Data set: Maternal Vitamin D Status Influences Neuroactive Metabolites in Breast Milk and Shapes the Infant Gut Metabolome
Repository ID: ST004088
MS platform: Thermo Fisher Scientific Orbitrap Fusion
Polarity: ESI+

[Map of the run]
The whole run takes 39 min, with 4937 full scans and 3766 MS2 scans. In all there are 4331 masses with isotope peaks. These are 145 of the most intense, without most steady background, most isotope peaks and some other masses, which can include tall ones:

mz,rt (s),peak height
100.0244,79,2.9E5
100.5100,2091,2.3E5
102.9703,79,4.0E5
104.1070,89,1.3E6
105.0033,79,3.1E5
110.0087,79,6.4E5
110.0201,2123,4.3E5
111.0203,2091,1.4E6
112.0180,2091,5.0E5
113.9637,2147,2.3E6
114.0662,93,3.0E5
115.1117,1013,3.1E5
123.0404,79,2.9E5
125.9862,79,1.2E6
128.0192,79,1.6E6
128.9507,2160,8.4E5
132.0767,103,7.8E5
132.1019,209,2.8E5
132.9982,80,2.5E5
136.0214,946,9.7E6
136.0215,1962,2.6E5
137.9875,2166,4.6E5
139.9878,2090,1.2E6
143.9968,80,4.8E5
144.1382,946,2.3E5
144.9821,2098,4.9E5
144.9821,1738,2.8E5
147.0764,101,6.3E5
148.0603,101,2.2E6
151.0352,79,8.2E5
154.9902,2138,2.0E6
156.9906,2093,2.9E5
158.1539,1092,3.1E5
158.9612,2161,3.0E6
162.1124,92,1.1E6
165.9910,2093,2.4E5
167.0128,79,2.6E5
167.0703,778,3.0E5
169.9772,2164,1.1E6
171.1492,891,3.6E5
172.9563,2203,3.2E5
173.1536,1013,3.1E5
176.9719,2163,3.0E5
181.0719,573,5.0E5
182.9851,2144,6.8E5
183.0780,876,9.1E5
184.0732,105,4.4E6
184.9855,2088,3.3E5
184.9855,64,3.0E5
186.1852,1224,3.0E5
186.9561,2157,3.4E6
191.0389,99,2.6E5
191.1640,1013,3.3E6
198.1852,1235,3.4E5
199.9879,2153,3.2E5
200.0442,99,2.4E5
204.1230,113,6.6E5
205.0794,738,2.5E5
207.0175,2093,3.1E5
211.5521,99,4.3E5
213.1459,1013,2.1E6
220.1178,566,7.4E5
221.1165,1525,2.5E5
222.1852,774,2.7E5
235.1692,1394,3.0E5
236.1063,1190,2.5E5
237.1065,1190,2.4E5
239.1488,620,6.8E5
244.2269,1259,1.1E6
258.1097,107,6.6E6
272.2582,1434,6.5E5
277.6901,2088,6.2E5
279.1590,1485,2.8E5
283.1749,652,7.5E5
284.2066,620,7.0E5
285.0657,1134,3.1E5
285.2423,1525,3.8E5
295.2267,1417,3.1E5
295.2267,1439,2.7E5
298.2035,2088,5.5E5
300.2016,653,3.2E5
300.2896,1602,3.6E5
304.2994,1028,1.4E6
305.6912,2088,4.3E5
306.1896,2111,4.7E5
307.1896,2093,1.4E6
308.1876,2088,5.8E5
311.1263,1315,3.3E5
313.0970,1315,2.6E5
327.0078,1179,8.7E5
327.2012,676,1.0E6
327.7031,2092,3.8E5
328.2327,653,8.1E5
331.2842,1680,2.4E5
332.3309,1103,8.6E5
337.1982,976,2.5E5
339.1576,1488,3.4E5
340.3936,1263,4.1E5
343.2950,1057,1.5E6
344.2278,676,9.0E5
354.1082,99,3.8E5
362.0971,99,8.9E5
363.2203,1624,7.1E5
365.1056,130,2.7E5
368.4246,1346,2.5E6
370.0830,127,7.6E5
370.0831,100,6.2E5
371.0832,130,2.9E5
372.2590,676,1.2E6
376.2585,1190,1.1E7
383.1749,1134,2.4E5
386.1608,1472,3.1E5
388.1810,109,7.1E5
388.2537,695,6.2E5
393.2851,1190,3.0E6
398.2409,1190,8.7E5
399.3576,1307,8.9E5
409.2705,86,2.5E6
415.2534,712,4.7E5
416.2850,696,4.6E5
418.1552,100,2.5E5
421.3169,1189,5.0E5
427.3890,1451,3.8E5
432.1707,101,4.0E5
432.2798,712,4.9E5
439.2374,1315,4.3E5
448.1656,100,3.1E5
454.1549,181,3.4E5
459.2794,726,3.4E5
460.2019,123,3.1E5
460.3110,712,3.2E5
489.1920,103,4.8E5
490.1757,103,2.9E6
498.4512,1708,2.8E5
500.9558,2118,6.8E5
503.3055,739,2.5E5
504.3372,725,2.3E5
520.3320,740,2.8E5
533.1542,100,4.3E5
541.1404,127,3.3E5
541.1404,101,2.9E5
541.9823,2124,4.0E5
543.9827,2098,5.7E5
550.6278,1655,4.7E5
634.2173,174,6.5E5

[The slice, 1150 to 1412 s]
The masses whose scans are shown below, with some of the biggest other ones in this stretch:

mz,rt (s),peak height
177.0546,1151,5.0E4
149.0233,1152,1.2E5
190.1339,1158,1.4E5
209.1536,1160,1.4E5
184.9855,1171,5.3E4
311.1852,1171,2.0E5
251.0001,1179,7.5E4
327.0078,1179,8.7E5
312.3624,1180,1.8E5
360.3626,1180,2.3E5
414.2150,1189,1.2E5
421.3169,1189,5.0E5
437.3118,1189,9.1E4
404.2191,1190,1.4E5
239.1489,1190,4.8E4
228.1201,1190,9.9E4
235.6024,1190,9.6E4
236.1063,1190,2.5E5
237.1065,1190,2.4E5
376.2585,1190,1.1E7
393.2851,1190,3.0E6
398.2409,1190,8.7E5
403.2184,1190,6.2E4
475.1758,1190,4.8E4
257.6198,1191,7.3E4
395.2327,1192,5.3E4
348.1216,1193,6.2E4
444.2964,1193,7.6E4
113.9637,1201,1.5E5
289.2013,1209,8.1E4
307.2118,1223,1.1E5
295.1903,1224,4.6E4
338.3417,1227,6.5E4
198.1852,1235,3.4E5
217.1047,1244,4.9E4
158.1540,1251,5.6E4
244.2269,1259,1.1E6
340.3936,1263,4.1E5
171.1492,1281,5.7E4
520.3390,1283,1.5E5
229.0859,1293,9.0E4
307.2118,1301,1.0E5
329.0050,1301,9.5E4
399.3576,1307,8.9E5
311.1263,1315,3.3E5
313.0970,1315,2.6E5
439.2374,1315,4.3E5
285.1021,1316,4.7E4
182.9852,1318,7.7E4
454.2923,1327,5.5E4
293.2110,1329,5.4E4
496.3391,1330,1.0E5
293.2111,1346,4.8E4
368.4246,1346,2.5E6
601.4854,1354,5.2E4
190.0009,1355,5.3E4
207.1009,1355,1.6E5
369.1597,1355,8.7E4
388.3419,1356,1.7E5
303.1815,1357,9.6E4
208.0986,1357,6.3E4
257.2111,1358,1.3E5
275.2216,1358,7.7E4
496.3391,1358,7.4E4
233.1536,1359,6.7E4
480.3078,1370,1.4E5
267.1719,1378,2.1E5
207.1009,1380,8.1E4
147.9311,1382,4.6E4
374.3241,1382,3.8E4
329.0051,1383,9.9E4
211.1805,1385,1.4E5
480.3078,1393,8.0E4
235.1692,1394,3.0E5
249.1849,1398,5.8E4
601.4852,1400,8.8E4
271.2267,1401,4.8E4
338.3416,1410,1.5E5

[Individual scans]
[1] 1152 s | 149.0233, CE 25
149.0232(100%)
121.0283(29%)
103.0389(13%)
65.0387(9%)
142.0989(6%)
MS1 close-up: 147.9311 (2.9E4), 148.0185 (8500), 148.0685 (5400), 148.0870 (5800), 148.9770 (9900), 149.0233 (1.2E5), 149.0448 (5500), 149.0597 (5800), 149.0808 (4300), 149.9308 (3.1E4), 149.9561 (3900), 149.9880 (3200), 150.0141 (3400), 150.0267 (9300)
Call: Composition C8H5O3+; not identified further.
Peaks:
  65.0387 C5H5+ (loss of C3O3)
  121.0283 C7H5O2+ (loss of CO)
  149.0232 C8H5O3+ precursor

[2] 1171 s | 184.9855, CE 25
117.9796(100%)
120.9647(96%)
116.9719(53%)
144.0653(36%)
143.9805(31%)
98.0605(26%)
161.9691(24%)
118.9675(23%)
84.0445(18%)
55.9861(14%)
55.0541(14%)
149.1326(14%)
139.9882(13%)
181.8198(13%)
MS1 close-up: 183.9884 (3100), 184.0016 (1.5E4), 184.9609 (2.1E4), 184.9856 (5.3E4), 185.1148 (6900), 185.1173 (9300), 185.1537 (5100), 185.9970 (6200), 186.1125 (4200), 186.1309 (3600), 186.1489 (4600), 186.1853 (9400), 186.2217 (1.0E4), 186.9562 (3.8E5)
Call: Reads as inorganic or metal-containing ion.

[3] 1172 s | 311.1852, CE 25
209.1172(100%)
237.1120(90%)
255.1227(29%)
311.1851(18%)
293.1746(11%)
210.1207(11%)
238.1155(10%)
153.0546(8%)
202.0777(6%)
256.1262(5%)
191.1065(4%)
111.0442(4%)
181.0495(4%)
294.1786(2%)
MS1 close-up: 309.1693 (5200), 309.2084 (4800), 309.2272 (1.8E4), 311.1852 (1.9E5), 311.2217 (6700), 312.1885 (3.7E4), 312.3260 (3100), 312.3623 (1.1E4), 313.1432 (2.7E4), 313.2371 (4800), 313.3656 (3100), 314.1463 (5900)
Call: Tentative composition C17H27O5+.
Peaks:
  153.0546 C8H9O3+
  209.1172 C12H17O3+
  237.1120 C13H17O4+ (loss of C4H10O)
  255.1227 C13H19O5+ (loss of C4H8)
  293.1746 C17H25O4+ (loss of H2O)
  311.1851 C17H27O5+ precursor

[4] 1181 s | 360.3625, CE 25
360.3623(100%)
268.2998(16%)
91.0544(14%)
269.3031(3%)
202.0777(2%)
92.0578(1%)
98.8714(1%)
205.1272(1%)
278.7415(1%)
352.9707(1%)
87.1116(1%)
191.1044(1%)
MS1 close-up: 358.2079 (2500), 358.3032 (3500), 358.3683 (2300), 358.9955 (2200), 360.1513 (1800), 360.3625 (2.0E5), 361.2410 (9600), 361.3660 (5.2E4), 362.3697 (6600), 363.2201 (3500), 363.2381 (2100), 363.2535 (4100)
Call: Ranked ion formulas (unconfirmed): C25H46N+ 0.63. Assuming C25H46N+: fragments: 268.2998 C18H38N+, 91.0544 C7H7+.

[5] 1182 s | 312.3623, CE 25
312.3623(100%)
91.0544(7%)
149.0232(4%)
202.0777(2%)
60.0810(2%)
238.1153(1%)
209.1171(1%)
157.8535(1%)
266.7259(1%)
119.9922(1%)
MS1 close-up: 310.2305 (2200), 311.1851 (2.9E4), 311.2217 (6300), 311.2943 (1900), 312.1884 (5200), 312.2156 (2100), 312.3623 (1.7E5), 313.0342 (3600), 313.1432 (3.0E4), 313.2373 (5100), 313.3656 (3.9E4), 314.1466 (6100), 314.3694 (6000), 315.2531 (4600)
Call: Fragments with one fitting formula: 91.0544 C7H7+, 60.0810 C3H10N+.

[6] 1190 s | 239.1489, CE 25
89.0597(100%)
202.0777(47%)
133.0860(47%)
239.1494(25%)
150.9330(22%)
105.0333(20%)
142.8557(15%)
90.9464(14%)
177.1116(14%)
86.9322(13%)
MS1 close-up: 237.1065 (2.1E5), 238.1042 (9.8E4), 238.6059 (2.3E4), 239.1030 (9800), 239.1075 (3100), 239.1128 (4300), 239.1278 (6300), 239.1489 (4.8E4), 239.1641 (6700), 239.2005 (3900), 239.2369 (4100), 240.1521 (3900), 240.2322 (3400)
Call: Tentatively pentaethylene glycol, OCCOCCOCCOCCOCCO (C10H22O6, [M+H]+). The spectrum may be mixed.
Peaks:
  89.0597 C4H9O2+
  105.0333 C7H5O+
  133.0860 C6H13O3+
  177.1116 C8H17O4+ (loss of C2H6O2)
  239.1494 C10H23O6+ precursor
Possible structures for C10H22O6 [M+H]+ (probability):
  pentaethylene glycol, OCCOCCOCCOCCOCCO 0.66
  other 0.34

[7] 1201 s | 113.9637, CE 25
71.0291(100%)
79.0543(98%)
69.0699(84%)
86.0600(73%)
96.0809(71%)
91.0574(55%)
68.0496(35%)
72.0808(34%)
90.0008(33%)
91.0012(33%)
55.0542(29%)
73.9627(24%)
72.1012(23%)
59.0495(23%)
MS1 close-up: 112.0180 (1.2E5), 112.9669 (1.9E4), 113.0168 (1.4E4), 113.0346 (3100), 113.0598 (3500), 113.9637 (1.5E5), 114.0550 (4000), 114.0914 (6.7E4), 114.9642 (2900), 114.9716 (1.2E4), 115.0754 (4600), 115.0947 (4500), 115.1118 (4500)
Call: No confident match or formula.

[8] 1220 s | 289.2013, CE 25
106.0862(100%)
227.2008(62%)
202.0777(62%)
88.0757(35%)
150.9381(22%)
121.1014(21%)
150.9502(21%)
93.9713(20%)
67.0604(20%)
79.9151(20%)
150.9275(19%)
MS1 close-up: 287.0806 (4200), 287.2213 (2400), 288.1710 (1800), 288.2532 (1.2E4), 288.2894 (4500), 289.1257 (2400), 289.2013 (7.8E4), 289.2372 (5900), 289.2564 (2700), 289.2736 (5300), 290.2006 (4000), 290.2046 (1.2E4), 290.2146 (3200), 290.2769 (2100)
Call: Fragments with one fitting formula: 88.0757 C4H10NO+.

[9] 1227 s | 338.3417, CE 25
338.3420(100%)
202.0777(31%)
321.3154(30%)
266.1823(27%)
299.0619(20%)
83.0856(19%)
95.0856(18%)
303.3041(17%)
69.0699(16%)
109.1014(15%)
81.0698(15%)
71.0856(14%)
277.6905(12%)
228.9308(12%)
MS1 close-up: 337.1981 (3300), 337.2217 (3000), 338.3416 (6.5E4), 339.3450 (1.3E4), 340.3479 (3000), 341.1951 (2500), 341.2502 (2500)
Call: Composition C22H44NO+; not identified further.
Peaks:
  69.0699 C5H9+
  71.0856 C5H11+
  81.0698 C6H9+
  83.0856 C6H11+
  95.0856 C7H11+
  109.1014 C8H13+
  303.3041 C22H39+ (loss of H2O + NH3)
  321.3154 C22H41O+ (loss of NH3)
  338.3420 C22H44NO+ precursor

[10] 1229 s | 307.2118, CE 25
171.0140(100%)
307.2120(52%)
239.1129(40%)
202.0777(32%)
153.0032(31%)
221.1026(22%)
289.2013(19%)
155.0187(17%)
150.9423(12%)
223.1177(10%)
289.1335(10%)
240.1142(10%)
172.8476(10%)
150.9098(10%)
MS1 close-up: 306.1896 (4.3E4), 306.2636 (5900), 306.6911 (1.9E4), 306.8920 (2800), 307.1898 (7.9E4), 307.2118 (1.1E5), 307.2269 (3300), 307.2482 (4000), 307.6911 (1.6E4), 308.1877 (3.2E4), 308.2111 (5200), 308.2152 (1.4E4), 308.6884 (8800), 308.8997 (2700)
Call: No confident match or formula. The spectrum may be mixed.

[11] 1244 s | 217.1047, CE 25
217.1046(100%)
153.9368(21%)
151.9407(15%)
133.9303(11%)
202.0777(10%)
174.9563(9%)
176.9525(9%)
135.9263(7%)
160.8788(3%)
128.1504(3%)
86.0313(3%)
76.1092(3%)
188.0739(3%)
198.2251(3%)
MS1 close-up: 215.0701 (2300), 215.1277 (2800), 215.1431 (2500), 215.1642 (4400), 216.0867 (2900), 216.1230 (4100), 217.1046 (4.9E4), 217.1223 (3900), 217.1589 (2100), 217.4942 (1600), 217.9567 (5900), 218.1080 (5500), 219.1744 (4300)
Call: Reads as inorganic or metal-containing ion.

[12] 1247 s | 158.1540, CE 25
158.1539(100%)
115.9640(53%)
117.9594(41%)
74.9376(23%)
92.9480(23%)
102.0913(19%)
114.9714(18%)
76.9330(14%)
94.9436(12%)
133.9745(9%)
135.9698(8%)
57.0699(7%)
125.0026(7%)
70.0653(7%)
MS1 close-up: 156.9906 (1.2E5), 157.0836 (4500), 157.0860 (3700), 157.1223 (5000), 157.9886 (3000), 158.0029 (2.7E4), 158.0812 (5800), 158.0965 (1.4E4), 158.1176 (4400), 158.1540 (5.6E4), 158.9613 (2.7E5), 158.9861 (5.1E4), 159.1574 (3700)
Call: Tentative composition C9H20NO+. The call may need more than this one scan. Much of the strong signal is not assigned to this ion. The spectrum may be mixed.

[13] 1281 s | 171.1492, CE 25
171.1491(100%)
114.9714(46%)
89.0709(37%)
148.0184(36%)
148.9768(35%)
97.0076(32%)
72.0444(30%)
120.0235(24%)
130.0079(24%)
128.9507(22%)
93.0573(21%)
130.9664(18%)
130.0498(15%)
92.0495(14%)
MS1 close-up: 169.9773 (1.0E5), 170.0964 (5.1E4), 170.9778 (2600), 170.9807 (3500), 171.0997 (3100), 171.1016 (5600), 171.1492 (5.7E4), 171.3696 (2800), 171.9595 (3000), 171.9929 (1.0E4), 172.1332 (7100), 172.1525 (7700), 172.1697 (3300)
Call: Tentative composition C9H19N2O+. The call may need more than this one scan.

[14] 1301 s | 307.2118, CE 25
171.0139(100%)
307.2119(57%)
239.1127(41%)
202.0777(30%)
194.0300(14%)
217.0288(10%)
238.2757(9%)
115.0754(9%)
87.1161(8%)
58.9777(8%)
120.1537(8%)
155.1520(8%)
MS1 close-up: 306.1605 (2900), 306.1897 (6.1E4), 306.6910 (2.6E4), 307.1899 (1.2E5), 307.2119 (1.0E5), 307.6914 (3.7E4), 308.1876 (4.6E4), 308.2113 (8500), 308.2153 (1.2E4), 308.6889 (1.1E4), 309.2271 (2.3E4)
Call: Fragments with one fitting formula: 115.0754 C6H11O2+, 87.1161 C6H15+. The spectrum may be mixed.

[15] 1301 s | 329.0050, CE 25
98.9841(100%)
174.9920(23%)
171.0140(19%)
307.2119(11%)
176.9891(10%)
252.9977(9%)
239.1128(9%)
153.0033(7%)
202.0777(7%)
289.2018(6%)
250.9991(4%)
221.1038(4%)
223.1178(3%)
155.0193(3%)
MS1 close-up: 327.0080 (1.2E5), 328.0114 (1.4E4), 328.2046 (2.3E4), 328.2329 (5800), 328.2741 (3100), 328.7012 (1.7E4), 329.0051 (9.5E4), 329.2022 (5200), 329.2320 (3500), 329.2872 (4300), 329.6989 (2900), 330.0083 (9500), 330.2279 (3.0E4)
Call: C9H19Cl3O4P+; most likely C9H18Cl3O4P as [M+H]+. No structure assigned. Class: Organic phosphoric acids and derivatives. The selected precursor is its M+2 isotope peak.

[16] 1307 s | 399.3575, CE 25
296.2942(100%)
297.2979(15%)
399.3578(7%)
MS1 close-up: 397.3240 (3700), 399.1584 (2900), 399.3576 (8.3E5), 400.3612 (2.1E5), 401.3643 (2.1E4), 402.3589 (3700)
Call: Likely pendecamaine, CCCCCCCCCCCCCCCC(=O)NCCC[N+](C)(C)CC(=O)[O-] or a close isomer (C23H46N2O3, [M+H]+). Class: Carboxylic acids and derivatives.
Peaks:
  296.2942 C19H38NO+
  399.3578 C23H47N2O3+ precursor

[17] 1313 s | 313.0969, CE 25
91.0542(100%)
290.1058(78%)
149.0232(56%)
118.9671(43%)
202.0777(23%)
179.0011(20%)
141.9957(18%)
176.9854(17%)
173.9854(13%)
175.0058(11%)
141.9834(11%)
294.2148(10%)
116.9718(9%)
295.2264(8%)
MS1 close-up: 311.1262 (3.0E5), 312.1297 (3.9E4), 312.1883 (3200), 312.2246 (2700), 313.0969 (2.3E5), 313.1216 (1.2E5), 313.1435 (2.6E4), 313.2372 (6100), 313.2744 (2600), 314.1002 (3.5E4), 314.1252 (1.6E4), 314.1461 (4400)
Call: Fragments with one fitting formula: 91.0542 C7H7+.

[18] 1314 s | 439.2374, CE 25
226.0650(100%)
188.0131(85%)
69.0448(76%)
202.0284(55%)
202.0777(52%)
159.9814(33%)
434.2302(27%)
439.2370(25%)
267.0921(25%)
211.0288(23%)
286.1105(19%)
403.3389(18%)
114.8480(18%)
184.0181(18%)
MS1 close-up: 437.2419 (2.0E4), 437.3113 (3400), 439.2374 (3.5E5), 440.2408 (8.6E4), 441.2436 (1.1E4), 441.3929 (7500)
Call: Ranked ion formulas (unconfirmed): C21H35N4O4S+ 0.23. Fragments with one fitting formula: 69.0448 C3H5N2+.

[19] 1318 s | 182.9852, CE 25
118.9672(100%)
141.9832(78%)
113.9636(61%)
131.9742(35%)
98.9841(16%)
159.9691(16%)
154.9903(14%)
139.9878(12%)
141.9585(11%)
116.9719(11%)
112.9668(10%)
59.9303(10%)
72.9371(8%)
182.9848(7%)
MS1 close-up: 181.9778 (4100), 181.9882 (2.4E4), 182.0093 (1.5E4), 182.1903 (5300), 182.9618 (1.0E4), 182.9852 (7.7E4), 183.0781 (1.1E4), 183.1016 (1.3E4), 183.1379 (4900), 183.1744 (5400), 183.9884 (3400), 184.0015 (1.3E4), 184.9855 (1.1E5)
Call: Reads as inorganic or metal-containing ion.

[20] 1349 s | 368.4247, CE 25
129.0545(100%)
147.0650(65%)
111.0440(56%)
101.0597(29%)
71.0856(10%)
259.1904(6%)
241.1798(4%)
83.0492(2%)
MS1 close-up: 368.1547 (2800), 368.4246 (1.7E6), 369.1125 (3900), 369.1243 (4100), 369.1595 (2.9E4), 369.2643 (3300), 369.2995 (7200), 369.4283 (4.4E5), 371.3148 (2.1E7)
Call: Fragments with one fitting formula: 129.0545 C6H9O3+, 111.0440 C6H7O2+, 101.0597 C5H9O2+, 71.0856 C5H11+.

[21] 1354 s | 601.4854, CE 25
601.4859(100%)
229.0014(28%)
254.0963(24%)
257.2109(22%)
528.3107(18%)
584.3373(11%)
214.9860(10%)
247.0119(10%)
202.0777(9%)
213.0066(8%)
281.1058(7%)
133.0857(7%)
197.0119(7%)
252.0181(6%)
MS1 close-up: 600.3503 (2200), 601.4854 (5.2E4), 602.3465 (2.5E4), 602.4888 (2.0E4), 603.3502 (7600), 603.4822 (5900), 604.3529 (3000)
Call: Fragments with one fitting formula: 133.0857 C6H13O3+.

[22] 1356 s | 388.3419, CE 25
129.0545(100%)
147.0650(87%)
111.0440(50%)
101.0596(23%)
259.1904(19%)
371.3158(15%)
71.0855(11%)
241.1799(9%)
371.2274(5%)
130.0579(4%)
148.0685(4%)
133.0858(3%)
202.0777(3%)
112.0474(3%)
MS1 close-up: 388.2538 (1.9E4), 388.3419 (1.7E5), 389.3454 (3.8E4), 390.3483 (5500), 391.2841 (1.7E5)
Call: Likely Di(2-ethylhexyl) adipate, CCCCC(CC)COC(=O)CCCCC(=O)OCC(CC)CCCC (C22H42O4, [M+NH4]+). Class: Fatty Acyls.
Peaks:
  71.0855 C5H11+
  101.0596 C5H9O2+
  111.0440 C6H7O2+
  129.0545 C6H9O3+
  147.0650 C6H11O4+
  259.1904 C14H27O4+
  371.3158 C22H43O4+ (loss of NH3)
Possible structures for C22H42O4 [M+NH4]+ (probability):
  Di(2-ethylhexyl) adipate, CCCCC(CC)COC(=O)CCCCC(=O)OCC(CC)CCCC 0.81
  Dioctyl adipate, CCCCCCCCOC(=O)CCCCC(=O)OCCCCCCCC 0.07
  other 0.12

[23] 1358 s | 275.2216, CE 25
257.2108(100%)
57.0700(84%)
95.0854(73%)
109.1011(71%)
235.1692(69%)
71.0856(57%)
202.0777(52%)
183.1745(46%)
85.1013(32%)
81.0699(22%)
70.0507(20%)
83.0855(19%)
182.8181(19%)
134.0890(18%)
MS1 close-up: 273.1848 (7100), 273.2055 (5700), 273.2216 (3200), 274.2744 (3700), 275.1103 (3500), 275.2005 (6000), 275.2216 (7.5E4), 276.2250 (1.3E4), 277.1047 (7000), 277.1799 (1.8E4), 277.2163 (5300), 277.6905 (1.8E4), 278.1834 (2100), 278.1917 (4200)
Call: Probably MG 12:0, C15H30O4, as [M+H]+.
Peaks:
  57.0700 C4H9+
  71.0856 C5H11+
  81.0699 C6H9+
  83.0855 C6H11+
  85.1013 C6H13+
  95.0854 C7H11+
  109.1011 C8H13+
  183.1745 C12H23O+ (loss of C3H8O3)
  257.2108 C15H29O3+ (loss of H2O)

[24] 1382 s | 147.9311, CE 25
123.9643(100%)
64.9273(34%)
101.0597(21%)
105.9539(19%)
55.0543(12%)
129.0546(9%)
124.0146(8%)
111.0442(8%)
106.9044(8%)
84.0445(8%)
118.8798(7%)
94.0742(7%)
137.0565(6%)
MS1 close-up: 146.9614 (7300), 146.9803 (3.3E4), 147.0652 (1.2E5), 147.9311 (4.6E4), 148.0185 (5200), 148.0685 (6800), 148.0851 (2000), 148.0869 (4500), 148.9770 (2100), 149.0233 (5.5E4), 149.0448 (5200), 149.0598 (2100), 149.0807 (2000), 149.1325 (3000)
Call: No annotation.

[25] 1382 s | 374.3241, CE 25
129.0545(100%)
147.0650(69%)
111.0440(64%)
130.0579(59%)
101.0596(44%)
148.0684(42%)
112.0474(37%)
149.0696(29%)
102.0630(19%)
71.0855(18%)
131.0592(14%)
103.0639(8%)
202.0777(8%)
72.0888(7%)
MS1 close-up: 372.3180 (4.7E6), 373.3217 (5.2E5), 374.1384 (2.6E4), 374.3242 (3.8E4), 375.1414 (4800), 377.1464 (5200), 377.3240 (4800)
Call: Fragments with one fitting formula: 129.0545 C6H9O3+, 111.0440 C6H7O2+, 101.0596 C5H9O2+, 71.0855 C5H11+.

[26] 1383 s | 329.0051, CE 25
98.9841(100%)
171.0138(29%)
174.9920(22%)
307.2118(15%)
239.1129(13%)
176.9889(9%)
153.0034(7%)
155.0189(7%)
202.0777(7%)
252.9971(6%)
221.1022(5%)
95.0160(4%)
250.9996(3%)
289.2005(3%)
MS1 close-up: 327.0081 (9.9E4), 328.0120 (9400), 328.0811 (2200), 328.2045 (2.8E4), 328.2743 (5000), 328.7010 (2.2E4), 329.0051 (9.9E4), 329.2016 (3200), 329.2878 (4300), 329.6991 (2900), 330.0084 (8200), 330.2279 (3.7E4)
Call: Ranked ion formulas (unconfirmed): C12H10O9P+ 0.69.

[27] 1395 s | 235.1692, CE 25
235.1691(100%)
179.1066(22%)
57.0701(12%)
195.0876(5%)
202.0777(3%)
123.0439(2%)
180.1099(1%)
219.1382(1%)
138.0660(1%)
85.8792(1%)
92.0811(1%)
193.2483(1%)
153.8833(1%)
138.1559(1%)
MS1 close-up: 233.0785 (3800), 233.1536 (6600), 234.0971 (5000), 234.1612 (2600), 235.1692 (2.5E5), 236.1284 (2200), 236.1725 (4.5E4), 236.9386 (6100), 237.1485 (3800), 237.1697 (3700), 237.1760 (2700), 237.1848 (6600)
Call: Composition C15H23O2+; not identified further. A better scan would help confirm this.
Peaks:
  57.0701 C4H9+
  123.0439 C7H7O2+
  179.1066 C11H15O2+ (loss of C4H8)
  219.1382 C14H19O2+ (loss of CH4)
  235.1691 C15H23O2+ precursor
Possible structures for C15H22O2 [M+H]+ (probability):
  3,5-Ditert-butyl-4-hydroxybenzaldehyde, CC(C)(C)c1cc(C=O)cc(C(C)(C)C)c1O 0.31
  3,5-Di-tert-butylsalicylaldehyde, CC(C)(C)c1cc(C=O)c(O)c(C(C)(C)C)c1 0.04
  other 0.65

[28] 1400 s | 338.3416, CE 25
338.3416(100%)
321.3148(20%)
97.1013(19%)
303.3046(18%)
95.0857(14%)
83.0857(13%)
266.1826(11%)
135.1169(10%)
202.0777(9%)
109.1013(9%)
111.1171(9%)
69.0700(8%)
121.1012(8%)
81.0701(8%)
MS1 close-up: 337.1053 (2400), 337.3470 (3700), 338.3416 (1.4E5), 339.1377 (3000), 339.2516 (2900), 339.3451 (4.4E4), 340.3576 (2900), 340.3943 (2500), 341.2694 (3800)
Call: Probably FA 22:1 amide, C22H43NO, as [M+H]+.
Peaks:
  69.0700 C5H9+
  81.0701 C6H9+
  83.0857 C6H11+
  95.0857 C7H11+
  97.1013 C7H13+
  109.1013 C8H13+
  111.1171 C8H15+
  121.1012 C9H13+
  135.1169 C10H15+
  303.3046 C22H39+ (loss of H2O + NH3)
  321.3148 C22H41O+ (loss of NH3)
  338.3416 C22H44NO+ precursor

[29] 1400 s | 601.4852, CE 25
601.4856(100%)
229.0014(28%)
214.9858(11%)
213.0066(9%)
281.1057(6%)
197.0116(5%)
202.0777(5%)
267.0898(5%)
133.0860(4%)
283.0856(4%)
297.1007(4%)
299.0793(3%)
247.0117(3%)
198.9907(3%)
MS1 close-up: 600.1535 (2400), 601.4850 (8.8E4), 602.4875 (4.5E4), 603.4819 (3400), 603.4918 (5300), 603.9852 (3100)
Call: Fragments with one fitting formula: 133.0860 C6H13O3+.

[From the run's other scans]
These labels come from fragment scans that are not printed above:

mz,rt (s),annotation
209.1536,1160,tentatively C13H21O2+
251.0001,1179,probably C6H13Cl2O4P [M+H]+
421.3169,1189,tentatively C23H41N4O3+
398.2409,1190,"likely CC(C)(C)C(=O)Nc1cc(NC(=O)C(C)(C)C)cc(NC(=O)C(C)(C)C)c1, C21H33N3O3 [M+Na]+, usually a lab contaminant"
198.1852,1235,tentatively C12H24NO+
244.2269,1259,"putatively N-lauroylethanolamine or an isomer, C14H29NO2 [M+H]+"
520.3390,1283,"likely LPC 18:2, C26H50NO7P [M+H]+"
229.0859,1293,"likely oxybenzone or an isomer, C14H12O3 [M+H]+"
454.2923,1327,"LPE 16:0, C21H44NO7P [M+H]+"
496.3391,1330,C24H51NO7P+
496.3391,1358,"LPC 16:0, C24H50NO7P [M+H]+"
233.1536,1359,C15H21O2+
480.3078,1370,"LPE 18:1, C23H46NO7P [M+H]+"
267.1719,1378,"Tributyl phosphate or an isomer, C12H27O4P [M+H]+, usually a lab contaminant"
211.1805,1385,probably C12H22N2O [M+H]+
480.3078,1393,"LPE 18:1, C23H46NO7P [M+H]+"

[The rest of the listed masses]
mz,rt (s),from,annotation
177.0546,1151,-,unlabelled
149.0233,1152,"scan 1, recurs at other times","C8H5O3+ (perhaps background, or a peak's tail)"
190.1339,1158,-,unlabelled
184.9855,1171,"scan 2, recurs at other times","probably an inorganic or metal-containing ion (perhaps background, or a peak's tail)"
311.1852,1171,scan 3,tentatively C17H27O5+
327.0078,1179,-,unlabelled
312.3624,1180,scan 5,unlabelled
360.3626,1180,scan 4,unlabelled
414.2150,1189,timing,"probably [M+K]+ of the molecule that gives 398.2409 (C21H33N3O3), usually a lab contaminant"
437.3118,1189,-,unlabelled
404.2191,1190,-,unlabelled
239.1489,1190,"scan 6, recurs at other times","tentatively pentaethylene glycol, C10H22O6 [M+H]+ (the spectrum may be mixed), usually a lab contaminant (perhaps background, or a peak's tail)"
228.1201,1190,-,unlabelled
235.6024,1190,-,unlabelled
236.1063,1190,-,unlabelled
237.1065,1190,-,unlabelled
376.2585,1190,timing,"probably [M+H]+ of the molecule that gives 398.2409 (C21H33N3O3), usually a lab contaminant"
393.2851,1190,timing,"probably [M+NH4]+ of the molecule that gives 398.2409 (C21H33N3O3), usually a lab contaminant"
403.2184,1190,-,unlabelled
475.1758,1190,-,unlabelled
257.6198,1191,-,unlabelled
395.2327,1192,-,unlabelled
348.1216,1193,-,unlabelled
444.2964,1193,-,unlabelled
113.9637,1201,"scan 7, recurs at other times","unlabelled (perhaps background, or a peak's tail)"
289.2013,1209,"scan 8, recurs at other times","unlabelled (perhaps background, or a peak's tail)"
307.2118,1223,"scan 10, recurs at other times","unlabelled (perhaps background, or a peak's tail)"
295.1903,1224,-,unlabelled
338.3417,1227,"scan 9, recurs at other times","C22H44NO+ (perhaps background, or a peak's tail)"
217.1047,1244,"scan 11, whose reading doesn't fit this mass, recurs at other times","unlabelled (perhaps background, or a peak's tail)"
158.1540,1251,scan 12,tentatively C9H20NO+ (the spectrum may be mixed)
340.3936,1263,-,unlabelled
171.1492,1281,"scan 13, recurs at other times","tentatively C9H19N2O+ (perhaps background, or a peak's tail)"
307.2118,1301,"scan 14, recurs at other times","unlabelled (perhaps background, or a peak's tail)"
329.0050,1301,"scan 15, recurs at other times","perhaps an isotope peak of C9H19Cl3O4P+ (perhaps background, or a peak's tail)"
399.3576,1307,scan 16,"likely pendecamaine or an isomer, C23H46N2O3 [M+H]+, usually a lab contaminant"
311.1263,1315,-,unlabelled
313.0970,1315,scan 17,unlabelled
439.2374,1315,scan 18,unlabelled
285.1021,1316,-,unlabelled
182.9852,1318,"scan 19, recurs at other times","probably an inorganic or metal-containing ion (perhaps background, or a peak's tail)"
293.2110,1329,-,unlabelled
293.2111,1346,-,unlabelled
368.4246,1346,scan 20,unlabelled
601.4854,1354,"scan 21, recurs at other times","unlabelled (perhaps background, or a peak's tail)"
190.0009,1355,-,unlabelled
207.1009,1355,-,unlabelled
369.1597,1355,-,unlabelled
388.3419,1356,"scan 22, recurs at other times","likely Di(2-ethylhexyl) adipate, C22H42O4 [M+NH4]+, usually a lab contaminant (perhaps background, or a peak's tail)"
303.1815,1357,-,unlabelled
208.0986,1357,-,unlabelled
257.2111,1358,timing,probably [M+H-H2O]+ of the molecule that gives 275.2216 (likely MG 12:0)
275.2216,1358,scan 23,"likely MG 12:0, C15H30O4 [M+H]+"
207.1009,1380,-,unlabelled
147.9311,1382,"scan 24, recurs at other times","unlabelled (perhaps background, or a peak's tail)"
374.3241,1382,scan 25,unlabelled
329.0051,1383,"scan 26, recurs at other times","unlabelled (perhaps background, or a peak's tail)"
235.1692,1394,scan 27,probably C15H23O2+
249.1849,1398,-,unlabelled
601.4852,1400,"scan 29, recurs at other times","unlabelled (perhaps background, or a peak's tail)"
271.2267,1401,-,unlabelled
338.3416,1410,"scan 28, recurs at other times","likely FA 22:1 amide, C22H43NO [M+H]+, usually a lab contaminant (perhaps background, or a peak's tail)"

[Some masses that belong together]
- At 1190 s, 4 masses probably come from one molecule, likely CC(C)(C)C(=O)Nc1cc(NC(=O)C(C)(C)C)cc(NC(=O)C(C)(C)C)c1 (C21H33N3O3), usually a lab contaminant: 398.2409 [M+Na]+, 376.2585 [M+H]+, 393.2851 [M+NH4]+ and 414.2150 [M+K]+.
- At 1358 s, 2 masses probably come from one molecule, likely MG 12:0 (C15H30O4): 275.2216 [M+H]+ and 257.2111 [M+H-H2O]+.